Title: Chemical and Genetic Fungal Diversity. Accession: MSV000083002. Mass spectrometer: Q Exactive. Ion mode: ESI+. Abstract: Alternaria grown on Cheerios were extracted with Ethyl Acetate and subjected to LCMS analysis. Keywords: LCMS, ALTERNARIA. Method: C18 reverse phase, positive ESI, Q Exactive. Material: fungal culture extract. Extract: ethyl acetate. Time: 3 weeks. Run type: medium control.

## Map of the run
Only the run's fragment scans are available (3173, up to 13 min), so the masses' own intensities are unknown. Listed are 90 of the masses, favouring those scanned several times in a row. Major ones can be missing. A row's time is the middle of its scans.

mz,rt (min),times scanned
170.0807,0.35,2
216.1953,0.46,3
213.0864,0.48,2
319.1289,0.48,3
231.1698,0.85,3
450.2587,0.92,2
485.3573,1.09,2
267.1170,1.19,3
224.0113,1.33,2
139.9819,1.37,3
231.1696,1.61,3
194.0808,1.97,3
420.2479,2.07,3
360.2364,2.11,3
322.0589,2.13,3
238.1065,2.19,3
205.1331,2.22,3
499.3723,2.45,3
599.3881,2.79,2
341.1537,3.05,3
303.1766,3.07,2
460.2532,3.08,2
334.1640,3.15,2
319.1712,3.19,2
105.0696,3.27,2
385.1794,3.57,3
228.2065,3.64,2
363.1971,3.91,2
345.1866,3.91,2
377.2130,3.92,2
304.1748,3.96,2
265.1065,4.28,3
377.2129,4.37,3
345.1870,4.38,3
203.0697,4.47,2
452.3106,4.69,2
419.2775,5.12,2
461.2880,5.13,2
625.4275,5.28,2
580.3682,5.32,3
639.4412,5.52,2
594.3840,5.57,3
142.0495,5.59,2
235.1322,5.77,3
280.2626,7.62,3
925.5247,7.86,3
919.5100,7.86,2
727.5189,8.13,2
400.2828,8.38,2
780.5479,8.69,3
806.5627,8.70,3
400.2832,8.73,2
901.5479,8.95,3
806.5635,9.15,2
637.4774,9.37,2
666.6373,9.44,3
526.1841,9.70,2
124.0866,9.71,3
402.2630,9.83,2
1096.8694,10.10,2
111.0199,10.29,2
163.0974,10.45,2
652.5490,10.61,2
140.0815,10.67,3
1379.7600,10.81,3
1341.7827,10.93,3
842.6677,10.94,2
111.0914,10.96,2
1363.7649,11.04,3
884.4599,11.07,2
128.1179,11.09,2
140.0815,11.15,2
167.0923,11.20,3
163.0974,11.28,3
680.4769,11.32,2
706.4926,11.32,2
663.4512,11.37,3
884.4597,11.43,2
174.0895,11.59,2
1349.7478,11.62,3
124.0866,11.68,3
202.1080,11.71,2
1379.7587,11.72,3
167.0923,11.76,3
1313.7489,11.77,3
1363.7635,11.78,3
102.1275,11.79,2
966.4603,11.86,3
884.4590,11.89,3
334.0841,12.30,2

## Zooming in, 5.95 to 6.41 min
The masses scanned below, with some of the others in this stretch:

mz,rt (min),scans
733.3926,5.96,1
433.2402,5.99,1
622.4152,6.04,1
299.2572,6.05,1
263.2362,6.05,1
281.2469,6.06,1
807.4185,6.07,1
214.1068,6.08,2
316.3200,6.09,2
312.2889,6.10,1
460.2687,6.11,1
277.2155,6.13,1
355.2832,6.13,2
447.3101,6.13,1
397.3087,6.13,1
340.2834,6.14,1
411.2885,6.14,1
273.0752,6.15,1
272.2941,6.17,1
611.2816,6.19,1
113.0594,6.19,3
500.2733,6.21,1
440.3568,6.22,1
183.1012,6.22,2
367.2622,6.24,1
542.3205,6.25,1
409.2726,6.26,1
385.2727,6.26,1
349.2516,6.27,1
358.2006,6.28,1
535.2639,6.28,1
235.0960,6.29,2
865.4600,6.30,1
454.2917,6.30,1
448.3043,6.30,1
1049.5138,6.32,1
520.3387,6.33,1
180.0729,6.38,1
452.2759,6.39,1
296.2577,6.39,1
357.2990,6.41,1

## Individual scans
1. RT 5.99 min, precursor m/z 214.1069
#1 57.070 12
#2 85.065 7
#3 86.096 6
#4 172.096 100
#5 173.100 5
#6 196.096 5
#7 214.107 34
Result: The ion is C10H16NO4+.
Peak formulas, by exact mass:
- 57.070 C4H9+
- 85.065 C5H9O+
- 86.096 C5H12N+
- 172.096 C8H14NO3+
- 196.096 C10H14NO3+
- 214.107 precursor

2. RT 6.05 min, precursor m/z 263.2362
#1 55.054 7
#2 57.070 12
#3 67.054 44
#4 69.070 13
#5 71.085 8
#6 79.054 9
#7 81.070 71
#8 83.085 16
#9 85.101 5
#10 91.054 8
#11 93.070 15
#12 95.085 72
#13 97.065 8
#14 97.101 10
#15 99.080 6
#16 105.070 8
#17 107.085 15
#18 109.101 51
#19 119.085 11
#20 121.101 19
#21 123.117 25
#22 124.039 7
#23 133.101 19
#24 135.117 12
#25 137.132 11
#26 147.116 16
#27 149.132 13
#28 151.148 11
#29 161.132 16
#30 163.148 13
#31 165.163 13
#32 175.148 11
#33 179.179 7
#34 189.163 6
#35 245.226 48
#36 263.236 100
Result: The ion is C18H31O+. Likely class: Fatty Acyls.
Peak formulas, by exact mass:
- 55.054 C4H7+
- 57.070 C4H9+
- 67.054 C5H7+
- 69.070 C5H9+
- 71.085 C5H11+
- 79.054 C6H7+
- 81.070 C6H9+
- 83.085 C6H11+
- 85.101 C6H13+
- 91.054 C7H7+
- 93.070 C7H9+
- 95.085 C7H11+
- 97.065 C6H9O+
- 97.101 C7H13+
- 99.080 C6H11O+
- 105.070 C8H9+
- 107.085 C8H11+
- 109.101 C8H13+
- 119.085 C9H11+
- 121.101 C9H13+
- 123.117 C9H15+
- 133.101 C10H13+
- 135.117 C10H15+
- 137.132 C10H17+
- 147.116 C11H15+
- 149.132 C11H17+
- 151.148 C11H19+
- 161.132 C12H17+
- 163.148 C12H19+
- 165.163 C12H21+
- 175.148 C13H19+
- 179.179 C13H23+
- 189.163 C14H21+
- 245.226 C18H29+
- 263.236 precursor

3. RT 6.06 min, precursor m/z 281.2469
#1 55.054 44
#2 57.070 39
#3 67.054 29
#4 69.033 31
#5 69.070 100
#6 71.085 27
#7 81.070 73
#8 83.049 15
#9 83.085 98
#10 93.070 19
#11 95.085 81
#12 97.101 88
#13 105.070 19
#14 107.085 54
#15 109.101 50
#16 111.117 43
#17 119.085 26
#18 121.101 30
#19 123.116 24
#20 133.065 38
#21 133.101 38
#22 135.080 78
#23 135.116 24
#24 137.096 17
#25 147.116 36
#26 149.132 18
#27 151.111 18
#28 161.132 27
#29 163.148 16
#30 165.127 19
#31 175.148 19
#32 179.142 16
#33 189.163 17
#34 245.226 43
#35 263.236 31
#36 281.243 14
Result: The ion is C18H33O2+. Likely class: Fatty Acyls.
Peak formulas, by exact mass:
- 55.054 C4H7+
- 57.070 C4H9+
- 67.054 C5H7+
- 69.033 C4H5O+
- 69.070 C5H9+
- 71.085 C5H11+
- 81.070 C6H9+
- 83.049 C5H7O+
- 83.085 C6H11+
- 93.070 C7H9+
- 95.085 C7H11+
- 97.101 C7H13+
- 105.070 C8H9+
- 107.085 C8H11+
- 109.101 C8H13+
- 111.117 C8H15+
- 119.085 C9H11+
- 121.101 C9H13+
- 123.116 C9H15+
- 133.101 C10H13+
- 135.080 C9H11O+
- 135.116 C10H15+
- 137.096 C9H13O+
- 147.116 C11H15+
- 149.132 C11H17+
- 151.111 C10H15O+
- 163.148 C12H19+
- 165.127 C11H17O+
- 179.142 C12H19O+
- 245.226 C18H29+
- 263.236 C18H31O+

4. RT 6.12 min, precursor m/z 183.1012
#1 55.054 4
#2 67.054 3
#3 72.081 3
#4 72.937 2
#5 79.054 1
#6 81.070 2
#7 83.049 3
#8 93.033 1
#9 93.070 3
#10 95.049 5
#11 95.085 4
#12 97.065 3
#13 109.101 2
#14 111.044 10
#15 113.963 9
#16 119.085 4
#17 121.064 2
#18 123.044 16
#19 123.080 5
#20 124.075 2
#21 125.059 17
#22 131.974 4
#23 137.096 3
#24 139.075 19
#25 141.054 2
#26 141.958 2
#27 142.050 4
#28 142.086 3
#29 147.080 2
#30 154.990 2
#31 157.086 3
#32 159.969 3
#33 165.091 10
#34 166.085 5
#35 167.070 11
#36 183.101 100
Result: The ion is C10H15O3+.
Peak formulas, by exact mass:
- 55.054 C4H7+
- 67.054 C5H7+
- 79.054 C6H7+
- 81.070 C6H9+
- 83.049 C5H7O+
- 93.033 C6H5O+
- 93.070 C7H9+
- 95.049 C6H7O+
- 95.085 C7H11+
- 97.065 C6H9O+
- 109.101 C8H13+
- 111.044 C6H7O2+
- 119.085 C9H11+
- 121.064 C8H9O+
- 123.044 C7H7O2+
- 123.080 C8H11O+
- 125.059 C7H9O2+
- 137.096 C9H13O+
- 139.075 C8H11O2+
- 141.054 C7H9O3+
- 147.080 C10H11O+
- 157.086 C8H13O3+
- 165.091 C10H13O2+
- 167.070 C9H11O3+
- 183.101 precursor

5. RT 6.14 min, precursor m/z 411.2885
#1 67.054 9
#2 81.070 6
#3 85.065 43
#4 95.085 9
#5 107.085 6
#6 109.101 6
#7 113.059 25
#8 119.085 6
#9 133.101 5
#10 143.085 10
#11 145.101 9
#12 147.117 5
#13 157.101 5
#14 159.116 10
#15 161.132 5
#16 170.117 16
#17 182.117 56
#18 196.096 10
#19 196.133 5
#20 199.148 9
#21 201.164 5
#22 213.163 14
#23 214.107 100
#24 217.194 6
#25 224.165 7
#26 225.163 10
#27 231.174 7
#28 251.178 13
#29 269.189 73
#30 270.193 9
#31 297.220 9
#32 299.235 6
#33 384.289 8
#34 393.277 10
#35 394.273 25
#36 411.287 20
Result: The ion is C27H39O3+. A better scan would help confirm this.

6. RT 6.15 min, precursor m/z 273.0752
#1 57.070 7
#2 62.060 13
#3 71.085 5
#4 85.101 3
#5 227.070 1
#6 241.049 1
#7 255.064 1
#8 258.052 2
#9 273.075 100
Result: Likely formula C15H12O5 ([M+H]+, ion C15H13O5+).

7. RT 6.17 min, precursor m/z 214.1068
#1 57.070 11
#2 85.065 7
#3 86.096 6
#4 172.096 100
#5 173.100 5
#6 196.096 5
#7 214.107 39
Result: The ion is C10H16NO4+.
Peak formulas, by exact mass:
- 57.070 C4H9+
- 85.065 C5H9O+
- 86.096 C5H12N+
- 172.096 C8H14NO3+
- 196.096 C10H14NO3+
- 214.107 precursor

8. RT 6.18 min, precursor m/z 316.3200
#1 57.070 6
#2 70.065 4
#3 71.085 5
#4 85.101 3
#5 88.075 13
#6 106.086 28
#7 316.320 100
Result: The ion is C19H42NO2+.
Peak formulas, by exact mass:
- 57.070 C4H9+
- 71.085 C5H11+
- 85.101 C6H13+
- 316.320 precursor

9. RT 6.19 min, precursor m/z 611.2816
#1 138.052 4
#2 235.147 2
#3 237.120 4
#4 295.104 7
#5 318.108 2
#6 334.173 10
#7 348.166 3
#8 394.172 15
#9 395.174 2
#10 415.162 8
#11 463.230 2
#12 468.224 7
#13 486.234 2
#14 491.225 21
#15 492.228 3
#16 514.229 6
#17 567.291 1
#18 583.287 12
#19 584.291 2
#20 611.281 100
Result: Ion formula probably C33H40N4NaO6+.
Possible structures for C33H40N4O6 [M+Na]+ (probability):
- CC(C)C1NC(=O)C2CCCN2C(=O)C(Cc2ccccc2)NC(=O)C(Cc2ccccc2)OC(=O)C2CCCN2C1=O (in silico), p=0.13
- none of these, p=0.87
Peak formulas, by exact mass:
- 138.052 C5H9NNaO2+
- 235.147 C18H19+
- 237.120 C10H18N2NaO3+
- 295.104 C15H16N2NaO3+
- 334.173 C15H25N3NaO4+
- 394.172 C20H25N3NaO4+
- 415.162 C23H24N2NaO4+
- 463.230 C24H32N4NaO4+
- 468.224 C27H31N3NaO3+
- 486.234 C27H33N3NaO4+
- 491.225 C25H32N4NaO5+
- 514.229 C28H33N3NaO5+
- 567.291 C32H40N4NaO4+
- 583.287 C32H40N4NaO5+
- 611.281 precursor

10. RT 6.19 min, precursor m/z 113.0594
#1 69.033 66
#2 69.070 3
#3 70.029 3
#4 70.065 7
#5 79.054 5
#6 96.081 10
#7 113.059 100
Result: By mass alone: 79.054 C6H7+, 69.033 C4H5O+. Formula: undetermined. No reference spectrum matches.

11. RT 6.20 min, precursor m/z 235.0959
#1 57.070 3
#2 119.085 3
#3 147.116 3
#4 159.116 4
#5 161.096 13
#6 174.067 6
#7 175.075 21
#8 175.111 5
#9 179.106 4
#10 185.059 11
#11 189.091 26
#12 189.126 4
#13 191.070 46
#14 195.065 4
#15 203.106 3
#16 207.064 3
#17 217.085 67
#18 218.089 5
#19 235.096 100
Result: Likely formula C13H14O4 ([M+H]+, ion C13H15O4+).
Peak formulas, by exact mass:
- 57.070 C4H9+
- 119.085 C9H11+
- 147.116 C11H15+
- 161.096 C11H13O+
- 175.075 C11H11O2+
- 179.106 C11H15O2+
- 185.059 C12H9O2+
- 189.091 C12H13O2+
- 191.070 C11H11O3+
- 195.065 C10H11O4+
- 207.064 C11H11O4+
- 217.085 C13H13O3+
- 235.096 precursor

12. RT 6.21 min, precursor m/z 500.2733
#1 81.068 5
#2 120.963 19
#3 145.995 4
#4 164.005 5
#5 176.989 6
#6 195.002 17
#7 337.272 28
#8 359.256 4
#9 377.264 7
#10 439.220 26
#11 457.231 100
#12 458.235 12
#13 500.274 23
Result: A weak lead: LPE 18:2, C23H44NO7P, [M+Na]+.
Peak formulas, by exact mass:
- 195.002 C3H9NaO6P+
- 337.272 C21H37O3+
- 377.264 C21H38NaO4+
- 439.220 C21H37NaO6P+
- 457.231 C21H39NaO7P+
- 500.274 precursor

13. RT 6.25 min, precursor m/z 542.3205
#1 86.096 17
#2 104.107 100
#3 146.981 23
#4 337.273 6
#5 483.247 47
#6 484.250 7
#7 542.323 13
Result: Likely formula C26H50NO7P ([M+Na]+, ion C26H50NNaO7P+). Likely class: Glycerophospholipids.
Peak formulas, by exact mass:
- 86.096 C5H12N+
- 104.107 C5H14NO+
- 146.981 C2H5NaO4P+
- 337.273 C21H37O3+
- 483.247 C23H41NaO7P+
- 542.323 precursor

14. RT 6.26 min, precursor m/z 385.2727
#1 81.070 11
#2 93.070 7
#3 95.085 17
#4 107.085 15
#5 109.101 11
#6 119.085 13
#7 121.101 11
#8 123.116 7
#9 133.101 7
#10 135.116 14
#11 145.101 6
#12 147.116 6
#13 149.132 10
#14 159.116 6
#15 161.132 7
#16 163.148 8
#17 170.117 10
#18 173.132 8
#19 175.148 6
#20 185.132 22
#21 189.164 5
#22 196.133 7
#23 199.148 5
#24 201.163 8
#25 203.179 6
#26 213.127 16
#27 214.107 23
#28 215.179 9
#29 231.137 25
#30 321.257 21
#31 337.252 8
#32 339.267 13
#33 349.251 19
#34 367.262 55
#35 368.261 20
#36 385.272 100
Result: Tentatively terpestacin, CC1=CCC2(C)C(=O)C(O)=C(C(C)CO)C2CC=C(C)C(O)CCC(C)=CCC1 (C25H38O4, [M+H-H2O]+).
Possible structures (probability):
- terpestacin, CC1=CCC2(C)C(=O)C(O)=C(C(C)CO)C2CC=C(C)C(O)CCC(C)=CCC1 as [M+H-H2O]+, p=0.58
- C=C(C)C1CCC2(C)CCC3(C)CC4C(C(=O)C(O)C4C)C(C=O)=CCC3C12 as [M+H]+, p=0.03
- none of these, p=0.39
Peak formulas, by exact mass:
- 81.070 C6H9+
- 93.070 C7H9+
- 95.085 C7H11+
- 107.085 C8H11+
- 109.101 C8H13+
- 119.085 C9H11+
- 121.101 C9H13+
- 123.116 C9H15+
- 133.101 C10H13+
- 135.116 C10H15+
- 145.101 C11H13+
- 147.116 C11H15+
- 149.132 C11H17+
- 159.116 C12H15+
- 161.132 C12H17+
- 163.148 C12H19+
- 173.132 C13H17+
- 175.148 C13H19+
- 185.132 C14H17+
- 189.164 C14H21+
- 199.148 C15H19+
- 201.163 C15H21+
- 203.179 C15H23+
- 213.127 C15H17O+
- 215.179 C16H23+
- 231.137 C15H19O2+
- 321.257 C24H33+
- 337.252 C24H33O+
- 339.267 C24H35O+
- 349.251 C25H33O+
- 367.262 C25H35O2+
- 385.272 precursor

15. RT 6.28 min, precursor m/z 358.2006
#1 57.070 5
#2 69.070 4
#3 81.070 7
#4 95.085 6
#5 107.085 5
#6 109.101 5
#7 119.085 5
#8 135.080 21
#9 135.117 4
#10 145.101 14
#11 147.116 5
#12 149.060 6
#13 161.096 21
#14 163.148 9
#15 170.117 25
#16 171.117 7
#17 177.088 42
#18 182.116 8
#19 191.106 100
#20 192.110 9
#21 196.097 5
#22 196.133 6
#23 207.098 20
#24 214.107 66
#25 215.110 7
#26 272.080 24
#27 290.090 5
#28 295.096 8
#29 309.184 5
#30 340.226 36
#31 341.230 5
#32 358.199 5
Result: The ion is C21H28NO4+.
Peak formulas, by exact mass:
- 57.070 C4H9+
- 69.070 C5H9+
- 81.070 C6H9+
- 95.085 C7H11+
- 107.085 C8H11+
- 109.101 C8H13+
- 119.085 C9H11+
- 135.080 C9H11O+
- 135.117 C10H15+
- 145.101 C11H13+
- 147.116 C11H15+
- 149.060 C9H9O2+
- 161.096 C11H13O+
- 163.148 C12H19+
- 170.117 C9H16NO2+
- 171.117 C13H15+
- 182.116 C10H16NO2+
- 191.106 C12H15O2+
- 196.097 C10H14NO3+
- 196.133 C11H18NO2+
- 214.107 C10H16NO4+
- 358.199 precursor

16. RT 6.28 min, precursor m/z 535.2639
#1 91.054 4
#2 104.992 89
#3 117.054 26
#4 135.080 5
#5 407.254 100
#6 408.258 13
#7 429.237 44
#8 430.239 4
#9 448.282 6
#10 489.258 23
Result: Precursor loses CH2O2 to 489.258. By mass alone: 135.080 C9H11O+, 117.054 C5H9O3+. Formula: undetermined. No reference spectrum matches.

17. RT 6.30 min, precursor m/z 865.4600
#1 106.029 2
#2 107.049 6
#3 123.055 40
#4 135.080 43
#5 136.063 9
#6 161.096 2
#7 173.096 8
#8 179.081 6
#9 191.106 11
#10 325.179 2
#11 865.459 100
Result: By mass alone: 135.080 C9H11O+, 123.055 C6H7N2O+, 107.049 C7H7O+. Formula: undetermined. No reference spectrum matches.

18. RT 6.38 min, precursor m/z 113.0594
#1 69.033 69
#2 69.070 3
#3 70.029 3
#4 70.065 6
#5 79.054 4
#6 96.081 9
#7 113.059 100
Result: Tentatively (Hydroxyethyl)methacrylate, C=C(C)C(=O)OCCO (C6H10O3, [M+H-H2O]+).
Possible structures for C6H10O3 [M+H-H2O]+ (probability):
- (Hydroxyethyl)methacrylate, C=C(C)C(=O)OCCO, p=0.67
- none of these, p=0.33
Peak formulas, by exact mass:
- 69.033 C4H5O+
- 69.070 C5H9+
- 113.059 precursor

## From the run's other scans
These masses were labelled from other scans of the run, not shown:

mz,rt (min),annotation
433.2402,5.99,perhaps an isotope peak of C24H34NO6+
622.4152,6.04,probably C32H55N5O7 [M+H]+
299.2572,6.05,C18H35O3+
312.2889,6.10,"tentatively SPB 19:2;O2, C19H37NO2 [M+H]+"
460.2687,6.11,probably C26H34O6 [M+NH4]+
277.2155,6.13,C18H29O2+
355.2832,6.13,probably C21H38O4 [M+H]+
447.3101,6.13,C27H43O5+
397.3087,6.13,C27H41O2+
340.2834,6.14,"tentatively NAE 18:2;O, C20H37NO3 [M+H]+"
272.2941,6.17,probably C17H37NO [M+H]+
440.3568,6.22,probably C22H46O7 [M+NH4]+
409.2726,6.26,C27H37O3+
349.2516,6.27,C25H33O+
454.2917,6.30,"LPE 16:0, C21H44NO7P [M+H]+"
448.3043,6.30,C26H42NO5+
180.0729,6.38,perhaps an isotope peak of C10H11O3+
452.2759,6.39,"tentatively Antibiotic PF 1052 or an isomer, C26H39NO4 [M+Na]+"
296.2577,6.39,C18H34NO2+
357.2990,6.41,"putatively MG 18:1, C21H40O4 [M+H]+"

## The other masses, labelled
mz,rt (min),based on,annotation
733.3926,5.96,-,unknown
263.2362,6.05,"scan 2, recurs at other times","C18H31O+ (perhaps background, or a peak's tail)"
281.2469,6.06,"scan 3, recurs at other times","C18H33O2+ (perhaps background, or a peak's tail)"
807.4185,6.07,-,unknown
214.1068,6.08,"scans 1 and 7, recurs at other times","C10H16NO4+ (perhaps background, or a peak's tail)"
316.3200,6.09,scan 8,C19H42NO2+
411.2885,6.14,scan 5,probably C27H39O3+
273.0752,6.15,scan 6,probably C15H12O5 [M+H]+
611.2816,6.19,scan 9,tentatively C33H40N4NaO6+
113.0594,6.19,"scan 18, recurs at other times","tentatively (Hydroxyethyl)methacrylate, C6H10O3 [M+H-H2O]+, usually a lab contaminant (perhaps background, or a peak's tail)"
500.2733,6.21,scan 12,"tentatively LPE 18:2, C23H44NO7P [M+Na]+"
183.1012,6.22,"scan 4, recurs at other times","C10H15O3+ (perhaps background, or a peak's tail)"
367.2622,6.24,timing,probably [M+H-2H2O]+ of the molecule that gives 385.2727 (tentatively terpestacin)
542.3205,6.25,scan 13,probably C26H50NO7P [M+Na]+
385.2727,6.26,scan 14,"tentatively terpestacin, C25H38O4 [M+H-H2O]+"
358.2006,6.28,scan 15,C21H28NO4+
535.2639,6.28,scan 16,unknown
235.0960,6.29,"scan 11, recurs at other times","probably C13H14O4 [M+H]+ (perhaps background, or a peak's tail)"
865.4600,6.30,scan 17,unknown
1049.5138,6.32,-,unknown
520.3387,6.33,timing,probably [M+H]+ of the molecule that gives 542.3205 (C26H50NO7P)

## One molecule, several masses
- At 6.25 min, 2 masses probably come from one molecule, C26H50NO7P: 542.3205 [M+Na]+ and 520.3387 [M+H]+.
- At 6.26 min, 2 masses probably come from one molecule, tentatively terpestacin (C25H38O4): 385.2727 [M+H-H2O]+ and 367.2622 [M+H-2H2O]+.